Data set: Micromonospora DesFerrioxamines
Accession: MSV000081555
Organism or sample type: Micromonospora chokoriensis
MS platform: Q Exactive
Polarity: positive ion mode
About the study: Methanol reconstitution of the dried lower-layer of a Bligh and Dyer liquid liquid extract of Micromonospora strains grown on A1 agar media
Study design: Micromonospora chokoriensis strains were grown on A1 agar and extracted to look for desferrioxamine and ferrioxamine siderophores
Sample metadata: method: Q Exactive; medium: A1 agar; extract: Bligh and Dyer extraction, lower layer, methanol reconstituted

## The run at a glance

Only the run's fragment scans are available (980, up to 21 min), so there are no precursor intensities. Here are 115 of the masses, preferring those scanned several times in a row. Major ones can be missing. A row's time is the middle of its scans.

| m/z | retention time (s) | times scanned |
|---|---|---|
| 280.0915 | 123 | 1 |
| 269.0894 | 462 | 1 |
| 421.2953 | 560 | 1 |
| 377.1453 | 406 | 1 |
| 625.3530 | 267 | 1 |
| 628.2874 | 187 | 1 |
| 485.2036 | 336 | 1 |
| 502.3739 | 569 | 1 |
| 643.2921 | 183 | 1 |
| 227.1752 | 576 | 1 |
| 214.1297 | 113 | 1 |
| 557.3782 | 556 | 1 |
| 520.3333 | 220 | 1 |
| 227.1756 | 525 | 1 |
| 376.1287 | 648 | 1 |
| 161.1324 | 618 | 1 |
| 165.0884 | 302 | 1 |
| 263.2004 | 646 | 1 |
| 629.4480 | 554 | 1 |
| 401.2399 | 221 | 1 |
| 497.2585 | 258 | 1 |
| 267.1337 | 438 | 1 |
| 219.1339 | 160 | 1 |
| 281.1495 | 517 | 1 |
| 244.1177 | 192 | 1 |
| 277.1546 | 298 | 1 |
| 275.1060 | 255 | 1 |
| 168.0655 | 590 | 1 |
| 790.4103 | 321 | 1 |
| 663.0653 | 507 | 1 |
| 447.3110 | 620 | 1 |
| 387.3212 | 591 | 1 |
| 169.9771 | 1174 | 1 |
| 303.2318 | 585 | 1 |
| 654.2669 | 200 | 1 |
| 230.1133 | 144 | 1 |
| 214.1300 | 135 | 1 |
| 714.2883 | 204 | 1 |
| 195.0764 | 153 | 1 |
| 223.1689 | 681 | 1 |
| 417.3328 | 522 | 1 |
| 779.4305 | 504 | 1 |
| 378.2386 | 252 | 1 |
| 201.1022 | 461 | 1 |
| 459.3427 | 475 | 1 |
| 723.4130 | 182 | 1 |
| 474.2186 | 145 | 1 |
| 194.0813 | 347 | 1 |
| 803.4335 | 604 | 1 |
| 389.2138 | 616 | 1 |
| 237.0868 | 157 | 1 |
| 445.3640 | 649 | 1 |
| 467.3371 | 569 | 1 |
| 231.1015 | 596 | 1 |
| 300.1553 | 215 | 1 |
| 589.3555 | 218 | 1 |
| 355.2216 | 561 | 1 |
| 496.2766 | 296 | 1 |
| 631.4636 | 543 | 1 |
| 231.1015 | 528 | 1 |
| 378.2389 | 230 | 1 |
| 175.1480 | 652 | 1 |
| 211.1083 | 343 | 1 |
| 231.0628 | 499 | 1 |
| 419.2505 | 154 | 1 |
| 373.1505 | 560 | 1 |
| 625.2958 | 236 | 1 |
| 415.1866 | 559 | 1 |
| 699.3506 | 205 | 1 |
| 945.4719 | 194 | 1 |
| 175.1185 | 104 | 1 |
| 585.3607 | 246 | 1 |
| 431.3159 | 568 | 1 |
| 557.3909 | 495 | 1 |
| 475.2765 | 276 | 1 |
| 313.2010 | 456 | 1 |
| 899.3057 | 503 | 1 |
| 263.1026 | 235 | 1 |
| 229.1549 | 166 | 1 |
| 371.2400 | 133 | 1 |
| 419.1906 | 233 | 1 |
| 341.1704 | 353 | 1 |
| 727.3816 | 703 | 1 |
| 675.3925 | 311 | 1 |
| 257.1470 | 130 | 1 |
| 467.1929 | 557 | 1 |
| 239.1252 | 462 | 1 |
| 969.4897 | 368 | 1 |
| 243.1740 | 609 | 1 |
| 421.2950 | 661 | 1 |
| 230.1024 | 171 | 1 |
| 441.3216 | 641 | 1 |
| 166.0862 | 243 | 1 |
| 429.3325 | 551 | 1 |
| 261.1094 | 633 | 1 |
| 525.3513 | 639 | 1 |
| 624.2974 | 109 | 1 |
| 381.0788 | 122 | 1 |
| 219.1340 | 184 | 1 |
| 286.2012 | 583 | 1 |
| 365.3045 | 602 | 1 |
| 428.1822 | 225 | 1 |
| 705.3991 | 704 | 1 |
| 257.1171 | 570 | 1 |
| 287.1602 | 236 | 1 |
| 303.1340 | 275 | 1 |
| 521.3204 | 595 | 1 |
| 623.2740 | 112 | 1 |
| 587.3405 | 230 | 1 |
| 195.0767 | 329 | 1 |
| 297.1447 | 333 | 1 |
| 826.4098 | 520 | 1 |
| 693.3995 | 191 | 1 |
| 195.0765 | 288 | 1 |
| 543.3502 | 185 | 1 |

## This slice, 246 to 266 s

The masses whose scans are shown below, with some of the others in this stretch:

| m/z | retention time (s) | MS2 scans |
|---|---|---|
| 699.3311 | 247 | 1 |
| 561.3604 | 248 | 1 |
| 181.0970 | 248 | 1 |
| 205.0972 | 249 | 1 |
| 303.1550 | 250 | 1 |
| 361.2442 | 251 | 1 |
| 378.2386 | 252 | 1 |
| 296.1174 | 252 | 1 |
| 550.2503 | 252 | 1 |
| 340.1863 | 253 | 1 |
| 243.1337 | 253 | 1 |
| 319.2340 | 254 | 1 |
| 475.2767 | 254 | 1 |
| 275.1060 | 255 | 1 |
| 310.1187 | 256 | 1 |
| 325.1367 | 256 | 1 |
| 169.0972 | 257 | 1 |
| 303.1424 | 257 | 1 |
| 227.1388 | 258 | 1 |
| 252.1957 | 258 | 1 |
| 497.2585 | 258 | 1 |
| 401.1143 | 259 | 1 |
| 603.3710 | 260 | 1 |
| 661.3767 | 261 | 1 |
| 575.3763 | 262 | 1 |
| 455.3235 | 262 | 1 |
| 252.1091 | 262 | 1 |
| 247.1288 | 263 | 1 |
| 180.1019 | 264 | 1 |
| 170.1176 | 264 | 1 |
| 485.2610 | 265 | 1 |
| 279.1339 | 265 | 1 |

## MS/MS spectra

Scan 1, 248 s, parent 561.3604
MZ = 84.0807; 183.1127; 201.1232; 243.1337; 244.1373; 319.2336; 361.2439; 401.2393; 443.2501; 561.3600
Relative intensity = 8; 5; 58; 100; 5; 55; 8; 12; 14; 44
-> deferoxamine, C25H48N6O8, [M+H]+, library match (level 2). SMILES CC(=O)N(O)CCCCCNC(=O)CCC(=O)N(O)CCCCCNC(=O)CCC(=O)N(O)CCCCCN. Class: Carboxylic acids and derivatives.
Peak assignments:
  561.3600 = C25H49N6O8+ (precursor)
  443.2501 = C20H35N4O7+
  401.2393 = C18H33N4O6+
  361.2439 = C16H33N4O5+
  319.2336 = C14H31N4O4+ (piece *N(O)CCCCCNC(=O)CCC(=O)N(O)CCCCCN)
  243.1337 = C11H19N2O4+ (piece *C(=O)CCC(=O)NCCCCCN(O)C(C)=O)
  201.1232 = C9H17N2O3+
  183.1127 = C9H15N2O2+
  84.0807 = C5H10N+

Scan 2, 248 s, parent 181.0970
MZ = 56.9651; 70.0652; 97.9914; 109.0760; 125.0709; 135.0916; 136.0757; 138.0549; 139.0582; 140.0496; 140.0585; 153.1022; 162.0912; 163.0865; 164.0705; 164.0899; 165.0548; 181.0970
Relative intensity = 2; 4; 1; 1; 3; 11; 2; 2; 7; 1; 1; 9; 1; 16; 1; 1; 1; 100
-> Composition C9H13N2O2+; not identified further. (p = 0.98).
Peak assignments:
  181.0970 = C9H13N2O2+ (precursor)
  164.0705 = C9H10NO2+ (NH3 lost)
  163.0865 = C9H11N2O+ (H2O lost)
  153.1022 = C8H13N2O+ (CO lost)
  138.0549 = C7H8NO2+ (C2H5N lost)
  136.0757 = C8H10NO+ (CH3NO lost)
  135.0916 = C8H11N2+ (CH2O2 lost)
  125.0709 = C6H9N2O+ (C3H4O lost)
  109.0760 = C6H9N2+ (C3H4O2 lost)
  70.0652 = C4H8N+

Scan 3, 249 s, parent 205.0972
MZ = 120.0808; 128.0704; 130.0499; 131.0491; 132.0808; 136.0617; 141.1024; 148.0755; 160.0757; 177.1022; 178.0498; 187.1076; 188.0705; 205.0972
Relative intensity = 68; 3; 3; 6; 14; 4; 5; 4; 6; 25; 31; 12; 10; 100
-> [M+H]+ of C11H12N2O2; a weak lead is O=C1CNC(=O)C(Cc2ccccc2)N1 or something close to it. (p = 0.53). Likely class: Carboxylic acids and derivatives.
Peak assignments:
  205.0972 = C11H13N2O2+ (precursor)
  188.0705 = C11H10NO2+ (NH3 lost)
  177.1022 = C10H13N2O+ (CO lost)
  160.0757 = C10H10NO+ (CH3NO lost)
  148.0755 = C9H10NO+ (C2H3NO lost)
  132.0808 = C9H10N+ (C2H3NO2 lost)
  131.0491 = C9H7O+ (C2H6N2O lost)
  128.0704 = C6H10NO2+ (C5H3N lost)
  120.0808 = C8H10N+ (C3H3NO2 lost)

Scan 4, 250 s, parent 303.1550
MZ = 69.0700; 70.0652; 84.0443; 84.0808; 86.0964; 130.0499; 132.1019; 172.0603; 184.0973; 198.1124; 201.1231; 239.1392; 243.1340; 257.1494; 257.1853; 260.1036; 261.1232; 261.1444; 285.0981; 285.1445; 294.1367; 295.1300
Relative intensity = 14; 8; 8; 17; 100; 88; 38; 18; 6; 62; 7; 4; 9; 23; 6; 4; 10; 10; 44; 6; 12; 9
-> Likely formula C13H22N2O6 ([M+H]+, ion C13H23N2O6+). (p = 0.92). Likely class: Carboxylic acids and derivatives.
Peak assignments:
  285.1445 = C13H21N2O5+ (H2O lost)
  261.1444 = C11H21N2O5+ (C2H2O lost)
  257.1494 = C12H21N2O4+ (CH2O2 lost)
  243.1340 = C11H19N2O4+ (C2H4O2 lost)
  239.1392 = C12H19N2O3+ (CH2O2 + H2O lost)
  201.1231 = C9H17N2O3+
  198.1124 = C10H16NO3+
  184.0973 = C9H14NO3+
  172.0603 = C7H10NO4+
  132.1019 = C6H14NO2+
  130.0499 = C5H8NO3+
  86.0964 = C5H12N+
  84.0808 = C5H10N+
  84.0443 = C4H6NO+
  70.0652 = C4H8N+
  69.0700 = C5H9+
Chance of each structure for C13H22N2O6 [M+H]+:
  CC(=O)NC(CCC(=O)NC(CC(C)C)C(=O)O)C(=O)O (in silico), p=0.19
  other, p=0.81

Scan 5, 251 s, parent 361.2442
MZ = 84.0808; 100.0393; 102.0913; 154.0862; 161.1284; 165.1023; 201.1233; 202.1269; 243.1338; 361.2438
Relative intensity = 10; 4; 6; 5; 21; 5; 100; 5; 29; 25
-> Tentatively CC(=O)N(O)CCCCCNC(=O)CCC(=O)N(O)CCCCCN (C16H32N4O5, [M+H]+). (p = 0.66). Likely class: Fatty Acyls.
Peak assignments:
  361.2438 = C16H33N4O5+ (precursor)
  243.1338 = C11H19N2O4+
  201.1233 = C9H17N2O3+
  165.1023 = C9H13N2O+
  161.1284 = C7H17N2O2+
  154.0862 = C8H12NO2+
  102.0913 = C5H12NO+
  100.0393 = C4H6NO2+
  84.0808 = C5H10N+
Chance of each structure for C16H32N4O5 [M+H]+:
  CC(=O)N(O)CCCCCNC(=O)CCC(=O)N(O)CCCCCN, p=0.66
  other, p=0.34

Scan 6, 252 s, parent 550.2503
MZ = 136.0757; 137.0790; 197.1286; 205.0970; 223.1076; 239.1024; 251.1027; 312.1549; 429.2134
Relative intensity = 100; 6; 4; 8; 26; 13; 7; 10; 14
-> Likely formula C25H35N5O9 ([M+H]+, ion C25H36N5O9+). (p = 0.97). Likely class: Polypeptides.
Peak assignments:
  429.2134 = C22H29N4O5+
  312.1549 = C14H22N3O5+
  251.1027 = C12H15N2O4+
  239.1024 = C11H15N2O4+
  223.1076 = C11H15N2O3+
  205.0970 = C11H13N2O2+
  197.1286 = C10H17N2O2+
  136.0757 = C8H10NO+
Chance of each structure for C25H35N5O9 [M+H]+:
  CC(C)CC(NC(=O)C1CCC(=O)N1)C(=O)NC(CO)C(=O)NC(Cc1ccc(O)cc1)C(=O)NCC(=O)O (in silico), p=0.12
  CCC(C)C(NC(=O)C1CCC(=O)N1)C(=O)NC(CO)C(=O)NC(Cc1ccc(O)cc1)C(=O)NCC(=O)O (in silico), p=0.04
  other, p=0.84

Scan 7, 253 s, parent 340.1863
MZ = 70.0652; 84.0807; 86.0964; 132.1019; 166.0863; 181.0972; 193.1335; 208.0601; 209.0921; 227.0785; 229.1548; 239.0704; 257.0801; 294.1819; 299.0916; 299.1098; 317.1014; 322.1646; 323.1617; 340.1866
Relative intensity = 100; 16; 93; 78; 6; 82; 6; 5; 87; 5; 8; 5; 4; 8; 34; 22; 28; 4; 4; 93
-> Likely formula C16H25N3O5 ([M+H]+, ion C16H26N3O5+). (p = 0.74).
Peak assignments:
  340.1866 = C16H26N3O5+ (precursor)
  294.1819 = C15H24N3O3+ (CH2O2 lost)
  229.1548 = C11H21N2O3+
  209.0921 = C10H13N2O3+
  208.0601 = C10H10NO4+
  193.1335 = C11H17N2O+
  181.0972 = C9H13N2O2+
  166.0863 = C9H12NO2+
  132.1019 = C6H14NO2+
  86.0964 = C5H12N+
  84.0807 = C5H10N+
  70.0652 = C4H8N+
Chance of each structure for C16H25N3O5 [M+H]+:
  CCC(C)C(NC(=O)C1CCC(=O)N1)C(=O)N1CCCC1C(=O)O, p=0.06
  CC(C)CC(NC(=O)C1CCCN1C(=O)C1CCC(=O)N1)C(=O)O (in silico), p=0.03
  CCC(C)C(NC(=O)C1CCCN1C(=O)C1CCC(=O)N1)C(=O)O (in silico), p=0.03
  other, p=0.88

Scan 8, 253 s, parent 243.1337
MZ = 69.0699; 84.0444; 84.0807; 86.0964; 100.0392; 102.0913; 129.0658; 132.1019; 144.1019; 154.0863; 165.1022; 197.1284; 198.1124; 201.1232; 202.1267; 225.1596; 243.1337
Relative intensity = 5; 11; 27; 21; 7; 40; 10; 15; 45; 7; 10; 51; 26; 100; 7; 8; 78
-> Composition C11H19N2O4+; not identified further. (p = 1.00).
Peak assignments:
  243.1337 = C11H19N2O4+ (precursor)
  201.1232 = C9H17N2O3+ (C2H2O lost)
  198.1124 = C10H16NO3+ (CH3NO lost)
  197.1284 = C10H17N2O2+ (CH2O2 lost)
  165.1022 = C9H13N2O+ (C2H6O3 lost)
  154.0863 = C8H12NO2+ (C3H7NO2 lost)
  144.1019 = C7H14NO2+ (C4H5NO2 lost)
  132.1019 = C6H14NO2+
  129.0658 = C5H9N2O2+
  102.0913 = C5H12NO+
  100.0392 = C4H6NO2+
  86.0964 = C5H12N+
  84.0807 = C5H10N+
  84.0444 = C4H6NO+
  69.0699 = C5H9+

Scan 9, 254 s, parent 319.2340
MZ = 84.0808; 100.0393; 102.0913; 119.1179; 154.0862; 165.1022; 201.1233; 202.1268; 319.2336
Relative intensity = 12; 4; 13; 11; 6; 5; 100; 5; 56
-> Composition C14H31N4O4+; not identified further. May be an in-source fragment. (p = 0.93).
Peak assignments:
  319.2336 = C14H31N4O4+ (precursor)
  201.1233 = C9H17N2O3+
  165.1022 = C9H13N2O+
  154.0862 = C8H12NO2+
  119.1179 = C5H15N2O+
  102.0913 = C5H12NO+
  100.0393 = C4H6NO2+
  84.0808 = C5H10N+

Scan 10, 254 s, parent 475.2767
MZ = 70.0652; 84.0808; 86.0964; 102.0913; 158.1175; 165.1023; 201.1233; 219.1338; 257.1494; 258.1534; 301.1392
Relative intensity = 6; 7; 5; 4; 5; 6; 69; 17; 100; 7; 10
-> Likely formula C21H38N4O8 ([M+H]+, ion C21H39N4O8+). (p = 0.93). Likely class: Fatty Acyls.
Peak assignments:
  301.1392 = C13H21N2O6+
  257.1494 = C12H21N2O4+
  219.1338 = C9H19N2O4+
  201.1233 = C9H17N2O3+
  165.1023 = C9H13N2O+
  158.1175 = C8H16NO2+
  102.0913 = C5H12NO+
  86.0964 = C5H12N+
  84.0808 = C5H10N+
  70.0652 = C4H8N+
Chance of each structure for C21H38N4O8 [M+H]+:
  CCC(=O)N(O)CCCCCNC(=O)CCC(=O)N(O)CCCCCNC(=O)CCC(=O)O (in silico), p=0.13
  CCC(=O)NCCCCCN(O)C(=O)CCC(=O)NCCCCCN(O)C(=O)CCC(=O)O (in silico), p=0.03
  other, p=0.84

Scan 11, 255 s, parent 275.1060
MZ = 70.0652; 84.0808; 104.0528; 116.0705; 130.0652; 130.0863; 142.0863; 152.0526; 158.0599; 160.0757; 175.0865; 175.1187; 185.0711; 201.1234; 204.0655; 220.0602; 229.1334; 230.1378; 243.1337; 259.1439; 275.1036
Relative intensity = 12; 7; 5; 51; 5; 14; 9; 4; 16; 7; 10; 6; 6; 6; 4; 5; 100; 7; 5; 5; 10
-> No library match. Formula: undetermined. By mass alone: 142.0863 C7H12NO2+, 130.0863 C6H12NO2+, 116.0705 C5H10NO2+, 84.0808 C5H10N+, 70.0652 C4H8N+.

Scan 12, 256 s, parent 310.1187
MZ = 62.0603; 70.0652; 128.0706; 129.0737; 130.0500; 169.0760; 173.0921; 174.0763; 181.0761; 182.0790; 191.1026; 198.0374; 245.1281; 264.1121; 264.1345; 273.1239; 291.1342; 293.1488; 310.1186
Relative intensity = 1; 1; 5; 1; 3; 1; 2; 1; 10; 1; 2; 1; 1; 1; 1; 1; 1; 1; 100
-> Tentative composition C17H16N3O3+. (p = 0.79).
Peak assignments:
  310.1186 = C17H16N3O3+ (precursor)
  264.1121 = C16H14N3O+ (CH2O2 lost)
  181.0761 = C12H9N2+
  169.0760 = C11H9N2+
  130.0500 = C5H8NO3+
  128.0706 = C6H10NO2+
  70.0652 = C4H8N+
  62.0603 = C2H8NO+

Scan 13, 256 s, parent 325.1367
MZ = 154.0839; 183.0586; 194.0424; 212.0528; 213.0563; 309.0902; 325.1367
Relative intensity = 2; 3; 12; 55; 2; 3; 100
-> Likely formula C13H22N2O6 ([M+Na]+, ion C13H22N2NaO6+). (p = 0.98). Likely class: Carboxylic acids and derivatives.
Peak assignments:
  325.1367 = C13H22N2NaO6+ (precursor)
  212.0528 = C7H11NNaO5+
  194.0424 = C7H9NNaO4+
  154.0839 = C6H13NNaO2+

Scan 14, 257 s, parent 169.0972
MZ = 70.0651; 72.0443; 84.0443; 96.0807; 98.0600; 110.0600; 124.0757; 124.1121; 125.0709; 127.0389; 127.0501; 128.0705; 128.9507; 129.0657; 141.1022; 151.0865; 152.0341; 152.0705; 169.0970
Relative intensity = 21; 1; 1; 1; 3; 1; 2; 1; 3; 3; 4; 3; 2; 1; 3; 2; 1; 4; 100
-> Likely formula C8H12N2O2 ([M+H]+, ion C8H13N2O2+). (p = 0.82). Likely class: Carboxylic acids and derivatives.
Peak assignments:
  169.0970 = C8H13N2O2+ (precursor)
  152.0705 = C8H10NO2+ (NH3 lost)
  151.0865 = C8H11N2O+ (H2O lost)
  141.1022 = C7H13N2O+ (CO lost)
  129.0657 = C5H9N2O2+ (C3H4 lost)
  128.0705 = C6H10NO2+ (C2H3N lost)
  127.0501 = C5H7N2O2+ (C3H6 lost)
  125.0709 = C6H9N2O+ (C2H4O lost)
  124.0757 = C7H10NO+ (CH3NO lost)
  110.0600 = C6H8NO+ (C2H5NO lost)
  98.0600 = C5H8NO+ (C3H5NO lost)
  96.0807 = C6H10N+ (C2H3NO2 lost)
  84.0443 = C4H6NO+ (C4H7NO lost)
  72.0443 = C3H6NO+ (C5H7NO lost)
  70.0651 = C4H8N+ (C4H5NO2 lost)
Chance of each structure for C8H12N2O2 [M+H]+:
  Cyclo(-Ala-Pro), CC1N=C(O)C2CCCN2C1=O, p=0.20
  3-methyl-6-prop-2-enylpiperazine-2,5-dione, C=CCC1NC(=O)C(C)NC1=O, p=0.05
  other, p=0.75

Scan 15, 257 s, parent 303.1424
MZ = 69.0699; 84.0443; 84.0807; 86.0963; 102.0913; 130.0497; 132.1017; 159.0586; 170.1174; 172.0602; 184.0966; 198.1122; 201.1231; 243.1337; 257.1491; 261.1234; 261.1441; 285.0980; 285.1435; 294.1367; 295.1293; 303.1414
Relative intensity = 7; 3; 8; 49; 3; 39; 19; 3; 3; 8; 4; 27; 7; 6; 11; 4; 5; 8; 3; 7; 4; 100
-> Tentative composition C13H20N4NaO3+. (p = 0.68).
Peak assignments:
  303.1414 = C13H20N4NaO3+ (precursor)
  243.1337 = C12H18N3NaO+•
  201.1231 = C9H17N2O3+
  198.1122 = C10H16NO3+
  184.0966 = C9H14NO3+
  172.0602 = C8H9N2NaO+•
  170.1174 = C9H16NO2+
  132.1017 = C6H14NO2+
  130.0497 = C5H8NO3+
  102.0913 = C5H12NO+
  86.0963 = C5H12N+
  84.0807 = C5H10N+
  84.0443 = C4H6NO+
  69.0699 = C5H9+

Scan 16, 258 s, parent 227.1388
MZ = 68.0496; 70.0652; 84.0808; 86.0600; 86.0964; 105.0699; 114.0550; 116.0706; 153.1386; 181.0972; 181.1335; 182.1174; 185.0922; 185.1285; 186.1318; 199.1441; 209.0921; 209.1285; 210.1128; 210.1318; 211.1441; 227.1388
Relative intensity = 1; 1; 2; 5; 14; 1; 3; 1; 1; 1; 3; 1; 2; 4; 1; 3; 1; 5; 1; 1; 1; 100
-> Likely formula C11H18N2O3 ([M+H]+, ion C11H19N2O3+). (p = 0.91). Likely class: Carboxylic acids and derivatives.
Peak assignments:
  227.1388 = C11H19N2O3+ (precursor)
  210.1128 = C11H16NO3+ (NH3 lost)
  209.1285 = C11H17N2O2+ (H2O lost)
  199.1441 = C10H19N2O2+ (CO lost)
  185.1285 = C9H17N2O2+ (C2H2O lost)
  185.0922 = C8H13N2O3+ (C3H6 lost)
  182.1174 = C10H16NO2+ (CH3NO lost)
  181.1335 = C10H17N2O+ (CH2O2 lost)
  181.0972 = C9H13N2O2+ (C2H6O lost)
  153.1386 = C9H17N2+ (C2H2O3 lost)
  116.0706 = C5H10NO2+
  114.0550 = C5H8NO2+
  105.0699 = C8H9+
  86.0964 = C5H12N+
  86.0600 = C4H8NO+
  84.0808 = C5H10N+
  70.0652 = C4H8N+
  68.0496 = C4H6N+
Chance of each structure for C11H18N2O3 [M+H]+:
  CC(C)CC1NC(=O)C2C(O)CCN2C1=O, p=0.27
  cyclo(L-Leu-L-4-Hyp), CC(C)CC1NC(=O)C2CC(O)CN2C1=O, p=0.12
  cyclo(2-Hydroxy-Pro-Leu), CC(C)CC1NC(=O)C2(O)CCCN2C1=O, p=0.09
  CCC(C)C1NC(=O)C2C(O)CCN2C1=O, p=0.06
  CC(C)CC1N=C(O)C2CCC(O)N2C1=O, p=0.06
  other, p=0.40

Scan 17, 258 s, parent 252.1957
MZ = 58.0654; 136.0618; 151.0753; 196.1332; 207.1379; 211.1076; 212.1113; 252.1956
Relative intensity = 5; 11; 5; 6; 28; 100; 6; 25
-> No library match. Formula: undetermined. Losses from the precursor: C2H7N to 207.1379. By mass alone: 58.0654 C3H8N+.

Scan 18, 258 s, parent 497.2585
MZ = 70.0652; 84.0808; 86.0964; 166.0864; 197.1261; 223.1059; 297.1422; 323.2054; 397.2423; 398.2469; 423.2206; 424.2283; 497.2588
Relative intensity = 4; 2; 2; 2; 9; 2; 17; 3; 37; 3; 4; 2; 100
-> Comes out with scan 10, and together they fit one molecule, C21H38N4O8, as [M+H]+ there and [M+Na]+ here. So this ion is probably C21H38N4NaO8+.
Peak assignments:
  497.2588 = C21H38N4NaO8+ (precursor)
  423.2206 = C18H32N4NaO6+ (C3H6O2 lost)
  397.2423 = C17H34N4NaO5+
  297.1422 = C12H22N2NaO5+
  223.1059 = C9H16N2NaO3+
  197.1261 = C8H18N2NaO2+
  166.0864 = C9H12NO2+
  86.0964 = C5H12N+
  84.0808 = C5H10N+
  70.0652 = C4H8N+

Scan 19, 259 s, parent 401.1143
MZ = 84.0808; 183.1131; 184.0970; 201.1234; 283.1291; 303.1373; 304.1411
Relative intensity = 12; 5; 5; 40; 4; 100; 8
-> Tentatively S-acetylphosphopantotheine, CC(=O)SCCNC(=O)CCNC(=O)C(O)C(C)(C)COP(=O)(O)O (C13H25N2O8PS, [M+H]+). (p = 0.59). Likely class: Carboxylic acids and derivatives.
Peak assignments:
  303.1373 = C13H23N2O4S+ (H3PO4 lost)
  283.1291 = C13H19N2O5+
  201.1234 = C9H17N2O3+
  184.0970 = C9H14NO3+
  183.1131 = C9H15N2O2+
  84.0808 = C5H10N+
Chance of each structure for C13H25N2O8PS [M+H]+:
  S-acetylphosphopantotheine, CC(=O)SCCNC(=O)CCNC(=O)C(O)C(C)(C)COP(=O)(O)O, p=0.59
  other, p=0.41

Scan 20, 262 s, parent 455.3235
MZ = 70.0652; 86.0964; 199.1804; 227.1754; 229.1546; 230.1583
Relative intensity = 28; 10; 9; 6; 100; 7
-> Composition C23H43N4O5+; not identified further. (p = 1.00). Likely class: Polypeptides.
Peak assignments:
  229.1546 = C11H21N2O3+
  227.1754 = C12H23N2O2+
  199.1804 = C11H23N2O+
  86.0964 = C5H12N+
  70.0652 = C4H8N+

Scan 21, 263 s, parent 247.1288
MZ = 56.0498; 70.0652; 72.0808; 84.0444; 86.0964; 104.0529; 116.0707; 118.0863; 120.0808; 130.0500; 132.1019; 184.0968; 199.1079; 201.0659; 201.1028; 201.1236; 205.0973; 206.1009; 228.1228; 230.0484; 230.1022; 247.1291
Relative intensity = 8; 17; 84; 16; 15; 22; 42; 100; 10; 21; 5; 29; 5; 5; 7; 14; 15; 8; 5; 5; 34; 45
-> Likely formula C10H18N2O5 ([M+H]+, ion C10H19N2O5+). (p = 0.96). Likely class: Carboxylic acids and derivatives.
Peak assignments:
  247.1291 = C10H19N2O5+ (precursor)
  230.1022 = C10H16NO5+ (NH3 lost)
  201.1236 = C9H17N2O3+ (CH2O2 lost)
  199.1079 = C9H15N2O3+ (CH4O2 lost)
  184.0968 = C9H14NO3+ (CH5NO2 lost)
  132.1019 = C6H14NO2+
  130.0500 = C5H8NO3+
  120.0808 = C8H10N+
  118.0863 = C5H12NO2+
  116.0707 = C5H10NO2+
  86.0964 = C5H12N+
  84.0444 = C4H6NO+
  72.0808 = C4H10N+
  70.0652 = C4H8N+
  56.0498 = C3H6N+
Chance of each structure for C10H18N2O5 [M+H]+:
  gamma-glutamylvaline, CC(C)C(NC(=O)CCC(N)C(=O)O)C(=O)O, p=0.23
  2-amino-5-[[(1S)-1-carboxybutyl]amino]-5-oxopentanoic acid, CCCC(NC(=O)CCC(N)C(=O)O)C(=O)O, p=0.17
  other, p=0.60

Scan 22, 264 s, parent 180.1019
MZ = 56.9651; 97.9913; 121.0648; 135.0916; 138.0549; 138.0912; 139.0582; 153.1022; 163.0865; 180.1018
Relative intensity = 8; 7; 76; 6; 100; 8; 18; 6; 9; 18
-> Likely formula C10H13NO2 ([M+H]+, ion C10H14NO2+). (p = 0.96).
Peak assignments:
  180.1018 = C10H14NO2+ (precursor)
  138.0912 = C8H12NO+ (C2H2O lost)
  138.0549 = C7H8NO2+ (C3H6 lost)
  121.0648 = C8H9O+ (C2H5NO lost)

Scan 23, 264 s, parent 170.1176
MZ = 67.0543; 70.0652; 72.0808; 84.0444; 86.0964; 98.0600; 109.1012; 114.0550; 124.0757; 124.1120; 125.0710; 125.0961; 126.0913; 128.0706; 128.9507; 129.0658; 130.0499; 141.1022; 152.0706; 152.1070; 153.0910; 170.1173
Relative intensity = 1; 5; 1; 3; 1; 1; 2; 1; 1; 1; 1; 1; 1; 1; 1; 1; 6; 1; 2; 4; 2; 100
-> Composition C9H16NO2+; not identified further. (p = 0.95).
Peak assignments:
  170.1173 = C9H16NO2+ (precursor)
  153.0910 = C9H13O2+ (NH3 lost)
  152.1070 = C9H14NO+ (H2O lost)
  128.0706 = C6H10NO2+ (C3H6 lost)
  126.0913 = C7H12NO+ (C2H4O lost)
  125.0961 = C8H13O+ (CH3NO lost)
  124.1120 = C8H14N+ (CH2O2 lost)
  124.0757 = C7H10NO+ (C2H6O lost)
  114.0550 = C5H8NO2+ (C4H8 lost)
  109.1012 = C8H13+ (CH3NO2 lost)
  98.0600 = C5H8NO+ (C4H8O lost)
  86.0964 = C5H12N+ (C4H4O2 lost)
  84.0444 = C4H6NO+ (C5H10O lost)
  72.0808 = C4H10N+ (C5H6O2 lost)
  70.0652 = C4H8N+
  67.0543 = C5H7+

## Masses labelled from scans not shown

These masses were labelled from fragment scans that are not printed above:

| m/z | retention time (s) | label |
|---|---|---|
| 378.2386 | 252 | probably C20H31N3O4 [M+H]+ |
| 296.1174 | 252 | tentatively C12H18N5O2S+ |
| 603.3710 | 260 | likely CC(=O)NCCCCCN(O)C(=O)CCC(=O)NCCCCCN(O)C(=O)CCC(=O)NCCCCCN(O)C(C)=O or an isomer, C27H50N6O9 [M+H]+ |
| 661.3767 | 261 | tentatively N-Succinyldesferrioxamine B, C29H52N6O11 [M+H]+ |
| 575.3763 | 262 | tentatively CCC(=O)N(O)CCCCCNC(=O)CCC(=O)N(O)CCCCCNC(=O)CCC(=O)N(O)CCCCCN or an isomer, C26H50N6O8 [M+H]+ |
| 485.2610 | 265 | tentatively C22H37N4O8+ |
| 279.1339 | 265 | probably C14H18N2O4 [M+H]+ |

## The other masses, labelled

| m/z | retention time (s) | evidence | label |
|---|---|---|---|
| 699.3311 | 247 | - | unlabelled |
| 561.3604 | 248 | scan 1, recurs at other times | putatively deferoxamine, C25H48N6O8 [M+H]+ (perhaps background, or a peak's tail) |
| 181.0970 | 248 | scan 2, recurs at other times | C9H13N2O2+ (perhaps background, or a peak's tail) |
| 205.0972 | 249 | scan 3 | tentatively O=C1CNC(=O)C(Cc2ccccc2)N1 or an isomer, C11H12N2O2 [M+H]+ |
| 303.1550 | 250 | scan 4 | probably C13H22N2O6 [M+H]+ |
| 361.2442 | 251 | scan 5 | tentatively CC(=O)N(O)CCCCCNC(=O)CCC(=O)N(O)CCCCCN, C16H32N4O5 [M+H]+ |
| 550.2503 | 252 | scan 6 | probably C25H35N5O9 [M+H]+ |
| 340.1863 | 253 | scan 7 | probably C16H25N3O5 [M+H]+ |
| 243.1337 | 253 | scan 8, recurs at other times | C11H19N2O4+ (perhaps background, or a peak's tail) |
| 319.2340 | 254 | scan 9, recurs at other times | C14H31N4O4+ (perhaps background, or a peak's tail) |
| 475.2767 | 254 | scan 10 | probably C21H38N4O8 [M+H]+ |
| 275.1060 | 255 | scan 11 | unlabelled |
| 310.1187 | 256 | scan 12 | tentatively C17H16N3O3+ |
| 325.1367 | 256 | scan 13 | probably C13H22N2O6 [M+Na]+ |
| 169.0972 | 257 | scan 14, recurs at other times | probably C8H12N2O2 [M+H]+ (perhaps background, or a peak's tail) |
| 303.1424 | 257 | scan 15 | tentatively C13H20N4NaO3+ |
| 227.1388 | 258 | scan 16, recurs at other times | probably C11H18N2O3 [M+H]+ (perhaps background, or a peak's tail) |
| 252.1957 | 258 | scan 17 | unlabelled |
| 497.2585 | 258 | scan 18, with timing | probably [M+Na]+ of the molecule that gives 475.2767 (C21H38N4O8) |
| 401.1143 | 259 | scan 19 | tentatively S-acetylphosphopantotheine, C13H25N2O8PS [M+H]+ |
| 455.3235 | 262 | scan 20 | C23H43N4O5+ |
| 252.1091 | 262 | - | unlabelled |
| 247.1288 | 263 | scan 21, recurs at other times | probably C10H18N2O5 [M+H]+ (perhaps background, or a peak's tail) |
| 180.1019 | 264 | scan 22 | probably C10H13NO2 [M+H]+ |
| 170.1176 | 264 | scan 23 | C9H16NO2+ |

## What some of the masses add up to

- At 254 s, 2 masses probably come from one molecule, C21H38N4O8: 475.2767 [M+H]+ and 497.2585 [M+Na]+.